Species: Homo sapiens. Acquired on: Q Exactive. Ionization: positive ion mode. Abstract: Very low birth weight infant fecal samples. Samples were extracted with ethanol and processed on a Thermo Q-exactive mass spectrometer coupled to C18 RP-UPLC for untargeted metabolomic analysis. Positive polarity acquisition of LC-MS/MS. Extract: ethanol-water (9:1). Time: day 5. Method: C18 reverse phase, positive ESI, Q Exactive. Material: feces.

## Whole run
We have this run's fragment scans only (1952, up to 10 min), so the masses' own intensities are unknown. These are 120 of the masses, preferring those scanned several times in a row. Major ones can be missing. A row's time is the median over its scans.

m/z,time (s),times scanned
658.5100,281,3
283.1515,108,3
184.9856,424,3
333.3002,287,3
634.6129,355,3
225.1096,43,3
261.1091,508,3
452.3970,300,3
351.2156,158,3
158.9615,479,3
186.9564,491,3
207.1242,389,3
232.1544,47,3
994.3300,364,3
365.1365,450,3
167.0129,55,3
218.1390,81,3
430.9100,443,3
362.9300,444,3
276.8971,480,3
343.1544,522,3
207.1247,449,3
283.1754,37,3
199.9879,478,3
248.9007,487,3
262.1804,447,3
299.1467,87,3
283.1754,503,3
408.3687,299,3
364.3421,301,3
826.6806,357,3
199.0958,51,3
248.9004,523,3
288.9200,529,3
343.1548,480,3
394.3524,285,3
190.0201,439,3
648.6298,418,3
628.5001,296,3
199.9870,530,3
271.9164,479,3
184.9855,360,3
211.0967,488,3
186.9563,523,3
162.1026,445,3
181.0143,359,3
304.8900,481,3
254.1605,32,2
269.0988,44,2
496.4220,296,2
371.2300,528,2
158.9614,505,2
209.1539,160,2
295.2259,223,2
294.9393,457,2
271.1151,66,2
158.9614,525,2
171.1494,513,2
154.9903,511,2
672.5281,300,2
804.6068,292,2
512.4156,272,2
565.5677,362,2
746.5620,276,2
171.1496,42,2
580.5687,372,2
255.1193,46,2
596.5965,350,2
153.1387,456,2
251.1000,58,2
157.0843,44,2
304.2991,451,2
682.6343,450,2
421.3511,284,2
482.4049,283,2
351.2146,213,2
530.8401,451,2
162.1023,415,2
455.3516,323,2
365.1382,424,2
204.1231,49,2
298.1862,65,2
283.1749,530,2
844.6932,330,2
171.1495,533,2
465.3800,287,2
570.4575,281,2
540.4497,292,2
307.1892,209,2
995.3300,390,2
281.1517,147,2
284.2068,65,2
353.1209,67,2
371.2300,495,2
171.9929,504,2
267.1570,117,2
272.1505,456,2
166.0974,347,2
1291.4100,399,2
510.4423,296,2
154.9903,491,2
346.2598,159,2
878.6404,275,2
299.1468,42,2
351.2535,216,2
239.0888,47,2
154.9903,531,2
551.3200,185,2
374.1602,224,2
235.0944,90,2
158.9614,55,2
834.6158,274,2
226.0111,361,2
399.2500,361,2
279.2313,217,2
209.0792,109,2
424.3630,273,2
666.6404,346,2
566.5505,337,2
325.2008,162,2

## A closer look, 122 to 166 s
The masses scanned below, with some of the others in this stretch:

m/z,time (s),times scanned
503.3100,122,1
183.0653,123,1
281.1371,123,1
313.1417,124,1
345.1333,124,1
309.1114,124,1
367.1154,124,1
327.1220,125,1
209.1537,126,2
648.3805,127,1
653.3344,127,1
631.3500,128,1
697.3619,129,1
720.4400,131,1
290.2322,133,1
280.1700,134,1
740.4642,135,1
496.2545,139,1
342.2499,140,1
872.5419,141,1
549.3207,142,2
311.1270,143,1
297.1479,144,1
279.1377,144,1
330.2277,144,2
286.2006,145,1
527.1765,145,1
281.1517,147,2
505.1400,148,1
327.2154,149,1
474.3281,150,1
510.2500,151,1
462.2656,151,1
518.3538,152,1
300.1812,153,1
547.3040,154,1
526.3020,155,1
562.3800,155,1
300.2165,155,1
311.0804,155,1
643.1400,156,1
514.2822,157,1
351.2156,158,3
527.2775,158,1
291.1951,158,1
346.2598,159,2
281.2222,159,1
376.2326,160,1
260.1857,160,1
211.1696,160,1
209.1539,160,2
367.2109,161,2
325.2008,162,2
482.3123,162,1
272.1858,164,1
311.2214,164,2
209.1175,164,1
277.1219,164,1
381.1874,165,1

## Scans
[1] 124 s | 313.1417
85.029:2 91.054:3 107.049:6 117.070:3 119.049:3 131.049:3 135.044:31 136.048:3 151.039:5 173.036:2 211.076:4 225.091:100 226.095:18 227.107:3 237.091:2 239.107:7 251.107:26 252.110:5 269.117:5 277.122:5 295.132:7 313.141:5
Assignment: Assigned product ions: 251.107 C17H15O2+, 225.091 C15H13O2+, 135.044 C8H7O2+. Composition C19H21O4+; not identified further. (p = 1.00) Likely class: Diarylheptanoids.

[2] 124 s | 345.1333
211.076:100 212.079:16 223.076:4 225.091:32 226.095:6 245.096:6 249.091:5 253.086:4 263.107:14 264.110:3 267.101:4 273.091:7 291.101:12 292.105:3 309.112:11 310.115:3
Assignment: Assigned ions: 263.107 C18H15O2+, 225.091 C15H13O2+, 211.076 C14H11O2+. Ion C19H21O6+, likely [M+H]+ of C19H20O6; structure open. (p = 0.98).
Chance of each structure for C19H20O6 [M+H]+: 0.13 carpinontriol B, O=C1CCc2ccc(O)c(c2)-c2cc(ccc2O)CC(O)C(O)C1O; 0.11 Carpinontriol A, O=C1CC(O)C(O)Cc2ccc(O)c(c2)-c2cc(ccc2O)CC1O; 0.04 O=C1CC(O)Cc2ccc(O)c(c2)-c2cc(ccc2O)CC(O)C1O; 0.72 not listed

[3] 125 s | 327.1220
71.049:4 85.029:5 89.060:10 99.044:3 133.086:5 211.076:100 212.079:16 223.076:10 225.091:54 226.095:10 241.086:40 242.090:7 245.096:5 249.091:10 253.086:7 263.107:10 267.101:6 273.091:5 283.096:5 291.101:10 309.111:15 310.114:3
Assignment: Appears at about the same time as scan 2, and the two masses fit one molecule, C19H20O6, as [M+H]+ there and [M+H-H2O]+ here. That would make the ion C19H19O5+.

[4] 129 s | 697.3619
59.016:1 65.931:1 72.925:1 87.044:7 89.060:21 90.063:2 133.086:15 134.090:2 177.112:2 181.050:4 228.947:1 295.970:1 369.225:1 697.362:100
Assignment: Ion C30H58NaO16+, likely [M+Na]+ of C30H58O16; structure open. Another ion of the same compound would help confirm this. (p = 0.91)

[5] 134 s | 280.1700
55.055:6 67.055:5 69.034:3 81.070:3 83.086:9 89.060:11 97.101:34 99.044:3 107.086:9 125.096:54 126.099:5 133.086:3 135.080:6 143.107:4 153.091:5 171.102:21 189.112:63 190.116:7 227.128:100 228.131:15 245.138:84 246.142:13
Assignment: Fragments with one fitting formula: 107.086 C8H11+, 97.101 C7H13+, 89.060 C4H9O2+, 83.086 C6H11+, 55.055 C4H7+.

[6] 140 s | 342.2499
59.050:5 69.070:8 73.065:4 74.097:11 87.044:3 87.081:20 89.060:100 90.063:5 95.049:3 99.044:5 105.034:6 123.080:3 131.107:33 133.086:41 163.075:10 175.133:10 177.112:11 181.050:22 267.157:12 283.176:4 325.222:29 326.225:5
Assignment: Fragment formulas: 325.222 C15H33O7+, 133.086 C6H13O3+, 131.107 C7H15O2+, 89.060 C4H9O2+. Ion C15H36NO7+, likely [M+NH4]+ of C15H32O7; structure open. (p = 0.99). Likely class: Organooxygen compounds.
Chance of each structure for C15H32O7 [M+NH4]+: 0.38 CCCOCCOCCOCCOCCOCCOCCO; 0.04 CC(C)OCCOCCOCCOCCOCCOCCO; 0.58 not listed

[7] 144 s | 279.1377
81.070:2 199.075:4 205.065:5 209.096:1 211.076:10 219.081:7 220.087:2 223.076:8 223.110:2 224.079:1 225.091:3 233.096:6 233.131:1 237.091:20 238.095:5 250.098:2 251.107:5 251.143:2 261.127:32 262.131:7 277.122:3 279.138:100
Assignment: Assigned ions: 261.127 C19H17O+, 237.091 C16H13O2+, 211.076 C14H11O2+. Composition C19H19O2+; not identified further. (p = 1.00).
Chance of each structure for C19H18O2 [M+H]+: 0.10 Oc1ccc2cc1-c1cc(ccc1O)CCC=CC=CC2; 0.90 not listed

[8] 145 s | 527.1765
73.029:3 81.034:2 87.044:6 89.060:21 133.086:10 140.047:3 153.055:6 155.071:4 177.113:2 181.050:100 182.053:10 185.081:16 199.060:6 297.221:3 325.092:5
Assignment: Assigned product ions: 181.050 C9H9O4+, 89.060 C4H9O2+. Ion C24H31O13+, likely [M+H]+ of C24H30O13; structure open. (p = 0.98). Likely class: Tannins.
Chance of each structure for C24H30O13 [M+H]+: 0.10 COc1cc(C(=O)OCC2OC(Oc3cc(OC)c(OC)c(OC)c3)C(O)C(O)C2O)cc(OC)c1O; 0.04 COc1cc(OC)c(OC2OC(COC(=O)c3cc(OC)c(O)c(OC)c3)C(O)C(O)C2O)c(OC)c1 (in silico); 0.86 not listed

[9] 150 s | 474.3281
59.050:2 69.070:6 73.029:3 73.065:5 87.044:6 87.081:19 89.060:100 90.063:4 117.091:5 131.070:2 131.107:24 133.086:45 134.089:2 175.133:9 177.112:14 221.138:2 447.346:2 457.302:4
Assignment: Assigned ions: 133.086 C6H13O3+, 131.107 C7H15O2+, 89.060 C4H9O2+. Level 3: related to the [M+NH4]+ ion of undecaethylene glycol, OCCOCCOCCOCCOCCOCCOCCOCCOCCOCCOCCO, with -CH2O2 (-46.0055 Da). Formula C21H44O10, [M+NH4]+. The scaffold is a hypothesis.

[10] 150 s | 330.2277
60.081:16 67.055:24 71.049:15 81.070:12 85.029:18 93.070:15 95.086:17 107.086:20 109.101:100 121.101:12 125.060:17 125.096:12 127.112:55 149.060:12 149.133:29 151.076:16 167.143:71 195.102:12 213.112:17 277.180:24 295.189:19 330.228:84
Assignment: Fragments: 167.143 C11H19O+, 109.101 C8H13+. Composition C17H32NO5+; not identified further. (p = 0.93)

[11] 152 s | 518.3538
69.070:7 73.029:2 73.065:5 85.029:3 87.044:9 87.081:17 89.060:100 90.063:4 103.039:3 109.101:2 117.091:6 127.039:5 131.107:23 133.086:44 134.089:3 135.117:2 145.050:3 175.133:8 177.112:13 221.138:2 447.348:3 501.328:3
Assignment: Assigned product ions: 133.086 C6H13O3+, 131.107 C7H15O2+, 89.060 C4H9O2+, 87.081 C5H11O+. Ion C23H52NO11+, likely [M+NH4]+ of C23H48O11; structure open. (p = 0.97). Likely class: Organooxygen compounds.
Chance of each structure for C23H48O11 [M+NH4]+: 0.22 CCCOCCOCCOCCOCCOCCOCCOCCOCCOCCOCCO; 0.18 CC(C)OCCOCCOCCOCCOCCOCCOCCOCCOCCOCCO; 0.60 not listed

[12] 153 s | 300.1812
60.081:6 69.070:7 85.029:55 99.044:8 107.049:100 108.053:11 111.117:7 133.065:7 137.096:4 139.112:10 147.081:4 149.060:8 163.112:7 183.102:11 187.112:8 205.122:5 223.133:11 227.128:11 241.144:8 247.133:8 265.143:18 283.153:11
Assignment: Assigned product ions: 265.143 C15H21O4+, 227.128 C12H19O4+, 107.049 C7H7O+, 85.029 C4H5O2+. Lipid: CAR 8:2;O (C15H25NO5, [M+H]+). Only the carbons, unsaturation and extra oxygens of the chain are known.

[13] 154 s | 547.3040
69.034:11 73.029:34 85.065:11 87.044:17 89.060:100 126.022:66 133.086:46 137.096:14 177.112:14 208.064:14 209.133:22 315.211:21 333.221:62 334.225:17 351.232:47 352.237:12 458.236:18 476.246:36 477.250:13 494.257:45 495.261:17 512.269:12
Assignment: Peaks explained: 133.086 C6H13O3+, 126.022 C2H8NO3S+, 89.060 C4H9O2+. Ion C26H47N2O8S+, likely [M+NH4]+ of C26H43NO8S; structure open. (p = 0.98). Likely class: Steroids and steroid derivatives.
Chance of each structure for C26H43NO8S [M+NH4]+: 0.22 CC(C=CC(=O)NCCS(=O)(=O)O)C1CCC2C3C(O)C(O)C4CC(O)CCC4(C)C3CC(O)C12C; 0.78 not listed

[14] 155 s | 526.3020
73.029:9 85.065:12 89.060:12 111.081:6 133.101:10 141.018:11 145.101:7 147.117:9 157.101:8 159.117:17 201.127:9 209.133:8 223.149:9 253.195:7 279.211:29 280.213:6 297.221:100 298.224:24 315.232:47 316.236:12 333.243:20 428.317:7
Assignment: Ion C27H44NO9+, likely [M+NH4]+ of C27H40O9; structure open. (p = 0.99) Likely class: Steroids and steroid derivatives.

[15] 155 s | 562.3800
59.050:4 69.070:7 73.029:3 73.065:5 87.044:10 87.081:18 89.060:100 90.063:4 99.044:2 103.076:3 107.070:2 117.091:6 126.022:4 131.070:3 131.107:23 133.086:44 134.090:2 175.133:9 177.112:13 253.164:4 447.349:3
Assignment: Peaks explained: 133.086 C6H13O3+, 89.060 C4H9O2+. Ion C25H56NO12+, likely [M+NH4]+ of C25H52O12; structure open. (p = 0.97). Likely class: Organooxygen compounds.
Chance of each structure for C25H52O12 [M+NH4]+: 0.43 CCCOCCOCCOCCOCCOCCOCCOCCOCCOCCOCCOCCO; 0.24 CC(C)OCCOCCOCCOCCOCCOCCOCCOCCOCCOCCOCCO; 0.33 not listed

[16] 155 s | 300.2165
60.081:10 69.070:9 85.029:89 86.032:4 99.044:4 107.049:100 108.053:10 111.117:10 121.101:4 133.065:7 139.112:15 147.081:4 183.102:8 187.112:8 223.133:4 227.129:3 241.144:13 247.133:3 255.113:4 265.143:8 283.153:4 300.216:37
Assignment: acylcarnitine; CAR 9:1; C16H29NO4; [M+H]+.

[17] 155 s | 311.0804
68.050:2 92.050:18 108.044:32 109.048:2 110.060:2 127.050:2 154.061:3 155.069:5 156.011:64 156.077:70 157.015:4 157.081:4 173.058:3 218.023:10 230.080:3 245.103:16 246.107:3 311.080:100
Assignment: Fragments: 245.103 C12H13N4O2+, 218.023 C6H8N3O4S+, 156.077 C6H10N3O2+, 156.011 C6H6NO2S+, 108.044 C6H6NO+, 92.050 C6H6N+. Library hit: Sulfadimethoxine; C12H14N4O4S; [M+H]+; COc1cc(NS(=O)(=O)c2ccc(N)cc2)nc(OC)n1. The spectrum does not separate it from Sulfadoxine (COc1ncnc(NS(=O)(=O)c2ccc(N)cc2)c1OC).

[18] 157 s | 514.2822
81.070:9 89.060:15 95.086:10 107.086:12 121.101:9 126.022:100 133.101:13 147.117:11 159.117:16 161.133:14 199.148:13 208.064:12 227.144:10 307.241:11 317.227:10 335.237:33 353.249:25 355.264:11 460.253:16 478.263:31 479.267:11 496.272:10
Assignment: Fragment formulas: 335.237 C24H31O+, 126.022 C2H8NO3S+. Ion C26H44NO7S+, likely [M+H]+ of C26H43NO7S; structure open. (p = 0.90).
Chance of each structure for C26H43NO7S [M+H]+: 0.54 7-oxo-taurodeoxycholate, CC(CCC(=O)NCCS(=O)(=O)O)C1CCC2C3C(=O)CC4CC(O)CCC4(C)C3CC(O)C12C; 0.46 not listed

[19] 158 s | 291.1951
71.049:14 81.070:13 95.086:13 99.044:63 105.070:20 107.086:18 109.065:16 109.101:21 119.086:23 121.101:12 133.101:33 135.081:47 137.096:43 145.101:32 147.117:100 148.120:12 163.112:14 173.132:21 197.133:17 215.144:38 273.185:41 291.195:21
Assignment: Assigned ions: 147.117 C11H15+, 135.081 C9H11O+, 99.044 C5H7O2+. Composition C18H27O3+; not identified further. (p = 1.00)

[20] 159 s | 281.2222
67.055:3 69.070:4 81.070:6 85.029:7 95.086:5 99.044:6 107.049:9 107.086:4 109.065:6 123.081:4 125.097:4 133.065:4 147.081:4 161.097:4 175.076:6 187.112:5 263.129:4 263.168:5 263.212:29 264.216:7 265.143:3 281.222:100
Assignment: Fragment formulas: 263.212 C16H27N2O+, 107.049 C7H7O+, 85.029 C4H5O2+. Composition C16H29N2O2+; not identified further. (p = 0.97)

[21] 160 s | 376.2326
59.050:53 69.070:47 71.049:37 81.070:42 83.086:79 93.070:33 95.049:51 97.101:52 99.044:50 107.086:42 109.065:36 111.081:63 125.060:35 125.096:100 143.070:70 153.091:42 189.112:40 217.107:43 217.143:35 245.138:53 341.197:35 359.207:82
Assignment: Fragments: 359.207 C18H31O7+, 125.096 C8H13O+, 83.086 C6H11+. Ion C18H34NO7+, likely [M+NH4]+ of C18H30O7; structure open. (p = 0.97)

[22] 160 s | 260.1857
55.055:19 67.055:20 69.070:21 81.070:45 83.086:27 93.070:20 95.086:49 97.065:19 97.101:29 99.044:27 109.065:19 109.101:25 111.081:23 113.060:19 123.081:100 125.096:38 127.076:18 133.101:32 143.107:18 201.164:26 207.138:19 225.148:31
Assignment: Peaks explained: 123.081 C8H11O+, 95.086 C7H11+. Ion C13H26NO4+, likely [M+NH4]+ of C13H22O4; structure open. (p = 0.97)

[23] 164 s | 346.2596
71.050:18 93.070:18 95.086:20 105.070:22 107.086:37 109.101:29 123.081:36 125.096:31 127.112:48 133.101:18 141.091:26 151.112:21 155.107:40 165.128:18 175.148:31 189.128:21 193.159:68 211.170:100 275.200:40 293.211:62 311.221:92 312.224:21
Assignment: Fragments: 311.221 C18H31O4+, 293.211 C18H29O3+, 275.200 C18H27O2+, 211.170 C13H23O2+, 155.107 C9H15O2+, 127.112 C8H15O+. Ion C18H36NO5+, likely [M+NH4]+ of C18H32O5; structure open. (p = 0.92)

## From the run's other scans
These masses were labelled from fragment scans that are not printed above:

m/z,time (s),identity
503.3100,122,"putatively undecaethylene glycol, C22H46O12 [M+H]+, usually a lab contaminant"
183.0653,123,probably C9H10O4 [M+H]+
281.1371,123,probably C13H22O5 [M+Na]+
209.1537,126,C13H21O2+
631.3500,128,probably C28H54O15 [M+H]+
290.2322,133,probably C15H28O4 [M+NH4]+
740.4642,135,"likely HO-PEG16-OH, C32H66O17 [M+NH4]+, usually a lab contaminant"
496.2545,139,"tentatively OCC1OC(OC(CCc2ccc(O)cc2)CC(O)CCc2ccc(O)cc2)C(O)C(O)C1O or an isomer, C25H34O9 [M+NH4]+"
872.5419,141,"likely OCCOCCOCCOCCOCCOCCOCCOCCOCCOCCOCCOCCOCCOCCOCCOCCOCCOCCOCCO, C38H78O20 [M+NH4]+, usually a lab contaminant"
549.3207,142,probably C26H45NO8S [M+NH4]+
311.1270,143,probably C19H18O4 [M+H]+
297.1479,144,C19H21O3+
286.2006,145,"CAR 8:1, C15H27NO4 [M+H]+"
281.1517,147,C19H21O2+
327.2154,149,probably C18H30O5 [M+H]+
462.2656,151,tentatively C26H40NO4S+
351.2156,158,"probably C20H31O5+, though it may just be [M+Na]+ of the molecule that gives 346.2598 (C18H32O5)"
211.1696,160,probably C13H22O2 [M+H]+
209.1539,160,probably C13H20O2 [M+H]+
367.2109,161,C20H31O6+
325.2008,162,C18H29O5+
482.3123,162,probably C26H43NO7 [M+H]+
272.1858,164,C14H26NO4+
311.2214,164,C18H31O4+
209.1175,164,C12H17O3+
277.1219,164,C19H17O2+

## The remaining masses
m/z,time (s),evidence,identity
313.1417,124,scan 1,C19H21O4+
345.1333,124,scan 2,probably C19H20O6 [M+H]+
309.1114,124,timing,probably [M+H-2H2O]+ of the molecule that gives 345.1333 (C19H20O6)
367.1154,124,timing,probably [M+Na]+ of the molecule that gives 345.1333 (C19H20O6)
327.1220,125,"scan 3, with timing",probably [M+H-H2O]+ of the molecule that gives 345.1333 (C19H20O6)
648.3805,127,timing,probably [M+NH4]+ of the molecule that gives 631.3500 (C28H54O15)
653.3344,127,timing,probably [M+Na]+ of the molecule that gives 631.3500 (C28H54O15)
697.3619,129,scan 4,"probably C30H58O16 [M+Na]+, in a PEG-type series, so probably a contaminant"
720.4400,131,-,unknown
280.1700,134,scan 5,unknown
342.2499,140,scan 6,probably C15H32O7 [M+NH4]+
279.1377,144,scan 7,C19H19O2+
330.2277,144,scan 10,C17H32NO5+
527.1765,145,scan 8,probably C24H30O13 [M+H]+
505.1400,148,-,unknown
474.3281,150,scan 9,probably C21H44O10 [M+NH4]+
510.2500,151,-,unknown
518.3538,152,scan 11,probably C23H48O11 [M+NH4]+
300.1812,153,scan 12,"CAR 8:2;O, C15H25NO5 [M+H]+"
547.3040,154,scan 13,probably C26H43NO8S [M+NH4]+
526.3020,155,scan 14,probably C27H40O9 [M+NH4]+
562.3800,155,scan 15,probably C25H52O12 [M+NH4]+
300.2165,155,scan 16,"CAR 9:1, C16H29NO4 [M+H]+"
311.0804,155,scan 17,"putatively Sulfadimethoxine or an isomer, C12H14N4O4S [M+H]+, often an added standard"
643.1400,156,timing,"probably [2M+Na]+ of the molecule that gives 311.0804 (putatively Sulfadimethoxine or an isomer), often an added standard"
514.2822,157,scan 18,probably C26H43NO7S [M+H]+
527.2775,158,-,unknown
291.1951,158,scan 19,C18H27O3+
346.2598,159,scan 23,probably C18H32O5 [M+NH4]+
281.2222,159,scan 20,C16H29N2O2+
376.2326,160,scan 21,probably C18H30O7 [M+NH4]+
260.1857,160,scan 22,probably C13H22O4 [M+NH4]+
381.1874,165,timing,probably [M+Na]+ of the molecule that gives 376.2326 (C18H30O7)

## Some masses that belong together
- At 124 s, 4 masses probably come from one molecule, C19H20O6: 345.1333 [M+H]+, 367.1154 [M+Na]+, 327.1220 [M+H-H2O]+ and 309.1114 [M+H-2H2O]+.
- At 128 s, 3 masses probably come from one molecule, C28H54O15: 631.3500 [M+H]+, 653.3344 [M+Na]+ and 648.3805 [M+NH4]+.
- At 155 s, 2 masses probably come from one molecule, putatively Sulfadimethoxine or an isomer (C12H14N4O4S), often an added standard: 311.0804 [M+H]+ and 643.1400 [2M+Na]+.
- At 160 s, 2 masses probably come from one molecule, C18H30O7: 376.2326 [M+NH4]+ and 381.1874 [M+Na]+.